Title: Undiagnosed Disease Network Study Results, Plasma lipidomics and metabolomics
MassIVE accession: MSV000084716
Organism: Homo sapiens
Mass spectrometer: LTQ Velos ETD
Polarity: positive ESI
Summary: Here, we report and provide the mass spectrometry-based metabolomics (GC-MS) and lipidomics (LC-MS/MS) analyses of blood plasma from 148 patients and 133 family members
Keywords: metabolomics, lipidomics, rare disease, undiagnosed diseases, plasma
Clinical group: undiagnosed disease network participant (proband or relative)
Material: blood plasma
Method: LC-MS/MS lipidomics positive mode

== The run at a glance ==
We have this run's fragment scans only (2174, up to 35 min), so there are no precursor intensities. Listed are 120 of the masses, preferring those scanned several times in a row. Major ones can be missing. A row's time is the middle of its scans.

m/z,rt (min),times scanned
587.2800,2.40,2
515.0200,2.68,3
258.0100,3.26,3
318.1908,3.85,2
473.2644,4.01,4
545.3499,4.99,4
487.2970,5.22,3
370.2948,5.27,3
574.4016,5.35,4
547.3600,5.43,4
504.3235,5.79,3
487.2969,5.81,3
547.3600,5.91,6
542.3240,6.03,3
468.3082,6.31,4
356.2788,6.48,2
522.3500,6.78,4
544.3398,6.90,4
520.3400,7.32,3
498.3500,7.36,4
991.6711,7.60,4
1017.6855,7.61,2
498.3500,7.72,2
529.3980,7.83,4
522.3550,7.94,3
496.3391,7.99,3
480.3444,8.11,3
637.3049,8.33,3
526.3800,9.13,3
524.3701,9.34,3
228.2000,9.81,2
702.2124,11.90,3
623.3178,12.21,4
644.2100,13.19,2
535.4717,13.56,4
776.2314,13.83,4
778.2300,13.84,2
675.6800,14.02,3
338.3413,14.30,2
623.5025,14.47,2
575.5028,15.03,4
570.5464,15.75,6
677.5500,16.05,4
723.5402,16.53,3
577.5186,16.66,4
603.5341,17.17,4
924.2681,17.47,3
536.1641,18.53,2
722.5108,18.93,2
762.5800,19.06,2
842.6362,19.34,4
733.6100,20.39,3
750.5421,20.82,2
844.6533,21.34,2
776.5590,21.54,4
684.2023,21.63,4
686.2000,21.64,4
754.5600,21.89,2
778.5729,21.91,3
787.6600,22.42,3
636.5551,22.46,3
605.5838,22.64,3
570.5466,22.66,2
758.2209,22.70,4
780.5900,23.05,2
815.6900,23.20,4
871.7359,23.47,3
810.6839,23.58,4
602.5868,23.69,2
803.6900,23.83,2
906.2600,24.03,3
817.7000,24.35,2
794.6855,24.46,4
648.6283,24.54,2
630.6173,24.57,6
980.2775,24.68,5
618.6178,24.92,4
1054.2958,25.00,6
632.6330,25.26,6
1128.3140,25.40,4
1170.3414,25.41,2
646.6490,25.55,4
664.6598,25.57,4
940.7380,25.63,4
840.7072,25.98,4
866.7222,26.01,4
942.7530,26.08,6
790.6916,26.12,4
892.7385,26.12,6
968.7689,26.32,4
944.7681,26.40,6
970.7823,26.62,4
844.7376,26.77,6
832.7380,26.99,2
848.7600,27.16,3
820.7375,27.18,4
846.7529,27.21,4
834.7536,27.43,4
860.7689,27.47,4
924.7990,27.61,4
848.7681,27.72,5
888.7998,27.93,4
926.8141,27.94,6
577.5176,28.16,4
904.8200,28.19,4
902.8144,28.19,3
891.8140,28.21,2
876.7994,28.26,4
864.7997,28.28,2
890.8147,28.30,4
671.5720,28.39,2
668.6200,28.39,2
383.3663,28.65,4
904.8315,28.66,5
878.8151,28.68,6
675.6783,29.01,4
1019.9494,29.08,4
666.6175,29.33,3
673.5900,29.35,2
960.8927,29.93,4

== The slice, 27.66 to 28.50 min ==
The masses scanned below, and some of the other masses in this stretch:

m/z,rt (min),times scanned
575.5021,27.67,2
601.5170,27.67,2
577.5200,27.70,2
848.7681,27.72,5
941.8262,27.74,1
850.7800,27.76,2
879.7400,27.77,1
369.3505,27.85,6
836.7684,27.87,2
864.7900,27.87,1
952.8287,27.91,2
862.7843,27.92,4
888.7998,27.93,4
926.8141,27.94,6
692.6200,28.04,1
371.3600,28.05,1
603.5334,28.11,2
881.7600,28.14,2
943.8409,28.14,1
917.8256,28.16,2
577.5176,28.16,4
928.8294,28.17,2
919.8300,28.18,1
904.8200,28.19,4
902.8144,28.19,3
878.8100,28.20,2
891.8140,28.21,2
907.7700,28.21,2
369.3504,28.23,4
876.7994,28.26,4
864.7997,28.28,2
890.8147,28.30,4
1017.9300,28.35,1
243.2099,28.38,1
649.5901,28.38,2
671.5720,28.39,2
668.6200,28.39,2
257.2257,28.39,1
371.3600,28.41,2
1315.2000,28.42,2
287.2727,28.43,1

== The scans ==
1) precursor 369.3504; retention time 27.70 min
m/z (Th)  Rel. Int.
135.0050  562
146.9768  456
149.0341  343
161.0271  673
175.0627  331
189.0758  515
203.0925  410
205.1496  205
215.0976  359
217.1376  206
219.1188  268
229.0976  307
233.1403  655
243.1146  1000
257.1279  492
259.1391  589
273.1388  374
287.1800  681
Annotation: Ion formula C27H45+; adduct and structure open. This scan alone may not settle the call. Much of the strong signal is not assigned to this ion.

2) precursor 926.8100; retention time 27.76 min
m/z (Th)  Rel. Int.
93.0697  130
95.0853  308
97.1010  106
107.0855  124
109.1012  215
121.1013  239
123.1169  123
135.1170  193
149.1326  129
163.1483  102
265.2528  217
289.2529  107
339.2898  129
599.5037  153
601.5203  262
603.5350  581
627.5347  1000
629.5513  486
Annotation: Best ion formula, uncertain: C59H106NO6+.

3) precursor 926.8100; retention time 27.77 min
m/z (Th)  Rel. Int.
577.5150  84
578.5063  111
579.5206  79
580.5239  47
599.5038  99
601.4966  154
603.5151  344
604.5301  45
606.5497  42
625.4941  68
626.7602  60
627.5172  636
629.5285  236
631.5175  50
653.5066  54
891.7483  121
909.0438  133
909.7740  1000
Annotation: Best ion formula, uncertain: C59H106NO6+. The selected precursor is its M+2 isotope peak.

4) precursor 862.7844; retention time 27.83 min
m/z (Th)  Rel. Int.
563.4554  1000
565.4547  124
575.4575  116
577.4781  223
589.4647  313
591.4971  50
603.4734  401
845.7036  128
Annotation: Ion formula C54H104NO6+; adduct and structure open. This scan alone may not settle the call.

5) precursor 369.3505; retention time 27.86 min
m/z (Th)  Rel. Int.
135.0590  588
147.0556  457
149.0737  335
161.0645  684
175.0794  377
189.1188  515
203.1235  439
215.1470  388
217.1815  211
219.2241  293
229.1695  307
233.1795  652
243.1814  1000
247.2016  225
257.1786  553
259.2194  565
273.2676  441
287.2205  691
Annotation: Ion formula C27H45+; adduct and structure open. This scan alone may not settle the call. Much of the strong signal is not assigned to this ion.

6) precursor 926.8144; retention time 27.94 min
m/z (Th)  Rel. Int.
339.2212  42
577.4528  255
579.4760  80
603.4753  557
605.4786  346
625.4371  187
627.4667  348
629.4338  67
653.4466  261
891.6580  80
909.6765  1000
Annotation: Best ion formula, uncertain: C59H108NO6+. Much of the strong signal is not assigned to this ion.

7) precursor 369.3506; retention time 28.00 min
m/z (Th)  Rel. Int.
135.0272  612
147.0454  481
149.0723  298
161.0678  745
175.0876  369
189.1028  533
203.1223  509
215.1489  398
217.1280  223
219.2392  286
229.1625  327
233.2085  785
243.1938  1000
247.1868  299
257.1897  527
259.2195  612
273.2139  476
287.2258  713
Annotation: Ion formula C27H45+; adduct and structure open. This scan alone may not settle the call. Much of the strong signal is not assigned to this ion.

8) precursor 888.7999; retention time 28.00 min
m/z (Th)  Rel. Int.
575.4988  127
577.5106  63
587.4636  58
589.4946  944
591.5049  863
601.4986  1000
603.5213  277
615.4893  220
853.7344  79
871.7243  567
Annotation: Ion formula C56H106NO6+; adduct and structure open. This scan alone may not settle the call. Much of the strong signal is not assigned to this ion.

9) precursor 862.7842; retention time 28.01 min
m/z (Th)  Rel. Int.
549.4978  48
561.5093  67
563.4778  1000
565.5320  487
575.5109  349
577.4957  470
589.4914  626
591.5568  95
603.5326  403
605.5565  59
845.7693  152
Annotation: Ion formula C54H104NO6+; adduct and structure open. Much of the strong signal is not assigned to this ion.

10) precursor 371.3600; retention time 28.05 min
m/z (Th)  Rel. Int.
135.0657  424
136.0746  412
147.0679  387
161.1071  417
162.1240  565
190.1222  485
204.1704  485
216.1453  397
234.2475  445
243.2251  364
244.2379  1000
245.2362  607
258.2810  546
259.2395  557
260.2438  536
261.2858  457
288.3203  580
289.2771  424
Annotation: Low-mass fragments fit 162.1240 C6H16N3O2+, 161.1071 C10H13N2+.

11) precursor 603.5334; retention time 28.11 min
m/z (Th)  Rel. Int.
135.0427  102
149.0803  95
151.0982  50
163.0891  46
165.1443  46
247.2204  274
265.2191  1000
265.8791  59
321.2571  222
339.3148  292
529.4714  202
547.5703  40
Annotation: Best ion formula, uncertain: C39H71O4+. This scan alone may not settle the call. Much of the strong signal is not assigned to this ion.

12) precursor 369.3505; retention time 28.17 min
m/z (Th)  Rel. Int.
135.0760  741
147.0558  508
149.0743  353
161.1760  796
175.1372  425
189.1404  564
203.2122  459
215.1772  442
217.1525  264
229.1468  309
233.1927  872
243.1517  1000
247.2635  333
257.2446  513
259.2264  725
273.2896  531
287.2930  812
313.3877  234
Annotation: Ion formula C27H45+; adduct and structure open. This scan alone may not settle the call. Much of the strong signal is not assigned to this ion.

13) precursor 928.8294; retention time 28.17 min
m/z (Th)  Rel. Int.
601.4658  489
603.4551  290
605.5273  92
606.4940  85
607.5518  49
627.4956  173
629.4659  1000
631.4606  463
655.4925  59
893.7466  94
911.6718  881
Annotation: Ion formula C59H110NO6+; adduct and structure open. This scan alone may not settle the call. Much of the strong signal is not assigned to this ion.

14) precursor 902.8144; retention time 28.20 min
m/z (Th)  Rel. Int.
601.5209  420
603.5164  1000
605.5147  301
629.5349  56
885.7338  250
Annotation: Best ion formula, uncertain: C57H108NO6+.

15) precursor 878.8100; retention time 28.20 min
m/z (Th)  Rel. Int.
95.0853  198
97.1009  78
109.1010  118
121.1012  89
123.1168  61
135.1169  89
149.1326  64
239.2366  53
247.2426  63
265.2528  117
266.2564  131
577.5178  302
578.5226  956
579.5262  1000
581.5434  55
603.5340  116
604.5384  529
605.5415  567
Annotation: Best ion formula, uncertain: C55H106NO6+. The selected precursor is its M+2 isotope peak.

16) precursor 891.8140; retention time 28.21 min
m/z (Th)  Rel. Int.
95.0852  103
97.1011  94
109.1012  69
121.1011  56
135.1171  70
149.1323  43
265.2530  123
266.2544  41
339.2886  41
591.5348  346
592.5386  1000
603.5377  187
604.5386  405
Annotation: Low-mass fragments fit 135.1171 C10H15+, 121.1011 C9H13+, 109.1012 C8H13+, 97.1011 C7H13+, 95.0852 C7H11+.

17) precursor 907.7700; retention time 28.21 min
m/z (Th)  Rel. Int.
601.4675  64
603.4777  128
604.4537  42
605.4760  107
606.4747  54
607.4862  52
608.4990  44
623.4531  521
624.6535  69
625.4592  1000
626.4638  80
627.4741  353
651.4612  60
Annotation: Ion formula C54H103N2O8+; adduct and structure open. This scan alone may not settle the call.

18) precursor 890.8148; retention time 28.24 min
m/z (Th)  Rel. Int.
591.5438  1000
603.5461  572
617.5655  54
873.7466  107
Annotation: Best ion formula, uncertain: C56H108NO6+.

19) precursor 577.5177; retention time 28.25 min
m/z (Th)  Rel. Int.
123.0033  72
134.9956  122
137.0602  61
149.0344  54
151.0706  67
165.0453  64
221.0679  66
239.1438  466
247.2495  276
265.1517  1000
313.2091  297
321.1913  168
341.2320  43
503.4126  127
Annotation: Ion formula C37H69O4+; adduct and structure open. This scan alone may not settle the call. Much of the strong signal is not assigned to this ion.

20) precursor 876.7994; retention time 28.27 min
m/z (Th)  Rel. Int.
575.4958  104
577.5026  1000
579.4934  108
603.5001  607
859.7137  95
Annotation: Ion formula C55H106NO6+; adduct and structure open. This scan alone may not settle the call.

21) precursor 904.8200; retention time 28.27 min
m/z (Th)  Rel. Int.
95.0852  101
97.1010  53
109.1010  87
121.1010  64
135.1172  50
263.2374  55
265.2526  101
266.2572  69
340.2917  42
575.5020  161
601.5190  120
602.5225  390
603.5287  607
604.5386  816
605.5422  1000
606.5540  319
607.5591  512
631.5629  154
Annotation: Best ion formula, uncertain: C57H108NO6+. The selected precursor is its M+2 isotope peak.

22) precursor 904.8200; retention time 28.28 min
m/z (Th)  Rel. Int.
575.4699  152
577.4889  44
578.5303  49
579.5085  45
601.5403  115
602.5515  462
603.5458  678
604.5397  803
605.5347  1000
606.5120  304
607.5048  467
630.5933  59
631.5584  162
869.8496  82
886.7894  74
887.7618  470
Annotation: Best ion formula, uncertain: C57H108NO6+. The selected precursor is its M+2 isotope peak.

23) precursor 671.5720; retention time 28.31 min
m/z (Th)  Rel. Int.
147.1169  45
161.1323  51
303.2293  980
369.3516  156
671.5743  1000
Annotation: A weak lead: CE 18:2, C45H76O2, [M+Na]+. Confidence 0.58.

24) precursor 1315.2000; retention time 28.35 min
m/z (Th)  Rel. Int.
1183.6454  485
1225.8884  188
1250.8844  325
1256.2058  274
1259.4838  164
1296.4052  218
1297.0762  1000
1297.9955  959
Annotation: Ion formula C90H156NO4+; adduct and structure open. Another ion of the same compound would help confirm this.

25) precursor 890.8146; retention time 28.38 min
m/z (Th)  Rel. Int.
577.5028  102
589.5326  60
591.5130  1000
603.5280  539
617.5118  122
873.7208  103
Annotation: Ion formula C56H108NO6+; adduct and structure open. This scan alone may not settle the call. Much of the strong signal is not assigned to this ion.

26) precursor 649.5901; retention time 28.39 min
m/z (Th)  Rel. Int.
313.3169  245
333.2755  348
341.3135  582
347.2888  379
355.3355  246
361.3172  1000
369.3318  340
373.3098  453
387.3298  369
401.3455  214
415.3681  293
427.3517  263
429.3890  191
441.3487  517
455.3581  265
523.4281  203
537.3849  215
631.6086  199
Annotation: Appears at about the same time as scan 23, and the two masses fit one molecule, C45H76O2, as [M+Na]+ there and [M+H]+ here. That would make the ion C45H77O2+.

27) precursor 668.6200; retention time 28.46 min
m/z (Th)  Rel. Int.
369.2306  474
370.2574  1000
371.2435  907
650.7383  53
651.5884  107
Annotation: Best ion formula, uncertain: C41H82NO5+. This scan alone may not settle the call. Much of the strong signal is not assigned to this ion.

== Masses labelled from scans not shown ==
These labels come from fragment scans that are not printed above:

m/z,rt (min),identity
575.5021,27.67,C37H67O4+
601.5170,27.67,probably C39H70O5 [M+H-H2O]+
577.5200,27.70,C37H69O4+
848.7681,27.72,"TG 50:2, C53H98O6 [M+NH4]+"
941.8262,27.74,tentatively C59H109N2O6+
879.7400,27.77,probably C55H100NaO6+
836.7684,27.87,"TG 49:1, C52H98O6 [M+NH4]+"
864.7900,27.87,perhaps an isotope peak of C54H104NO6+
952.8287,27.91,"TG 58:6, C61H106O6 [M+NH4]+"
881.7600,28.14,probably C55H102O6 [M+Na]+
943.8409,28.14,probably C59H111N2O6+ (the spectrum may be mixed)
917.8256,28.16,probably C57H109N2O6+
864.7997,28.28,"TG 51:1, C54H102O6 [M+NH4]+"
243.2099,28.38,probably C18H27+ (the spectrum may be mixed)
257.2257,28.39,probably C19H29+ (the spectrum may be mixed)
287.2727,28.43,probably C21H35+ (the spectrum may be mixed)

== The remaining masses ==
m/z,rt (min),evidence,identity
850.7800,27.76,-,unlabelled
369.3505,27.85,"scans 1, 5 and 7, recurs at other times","probably C27H45+ (the spectrum may be mixed) (perhaps background, or a peak's tail)"
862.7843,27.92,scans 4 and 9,probably C54H104NO6+
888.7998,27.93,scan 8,probably C56H106NO6+ (the spectrum may be mixed)
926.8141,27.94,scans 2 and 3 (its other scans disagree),perhaps an isotope peak of C59H106NO6+
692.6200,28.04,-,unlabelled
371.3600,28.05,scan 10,unlabelled
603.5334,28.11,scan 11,tentatively C39H71O4+ (the spectrum may be mixed)
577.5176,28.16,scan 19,probably C37H69O4+ (the spectrum may be mixed)
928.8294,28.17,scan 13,probably C59H110NO6+ (the spectrum may be mixed)
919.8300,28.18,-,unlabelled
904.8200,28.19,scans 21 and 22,perhaps an isotope peak of C57H108NO6+
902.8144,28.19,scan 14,tentatively C57H108NO6+
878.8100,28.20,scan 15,perhaps an isotope peak of C55H106NO6+
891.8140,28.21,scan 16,unlabelled
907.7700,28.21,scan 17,probably C54H103N2O8+
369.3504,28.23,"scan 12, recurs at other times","probably C27H45+ (the spectrum may be mixed) (perhaps background, or a peak's tail)"
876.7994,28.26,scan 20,probably C55H106NO6+
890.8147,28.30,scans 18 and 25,tentatively C56H108NO6+
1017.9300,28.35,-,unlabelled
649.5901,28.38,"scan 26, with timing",probably [M+H]+ of the molecule that gives 671.5720 (tentatively CE 18:2)
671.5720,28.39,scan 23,"tentatively CE 18:2, C45H76O2 [M+Na]+"
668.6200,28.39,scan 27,tentatively C41H82NO5+ (the spectrum may be mixed)
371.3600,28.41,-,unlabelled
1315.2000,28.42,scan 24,probably C90H156NO4+

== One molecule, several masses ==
- At 28.39 min, 2 masses probably come from one molecule, tentatively CE 18:2 (C45H76O2): 671.5720 [M+Na]+ and 649.5901 [M+H]+.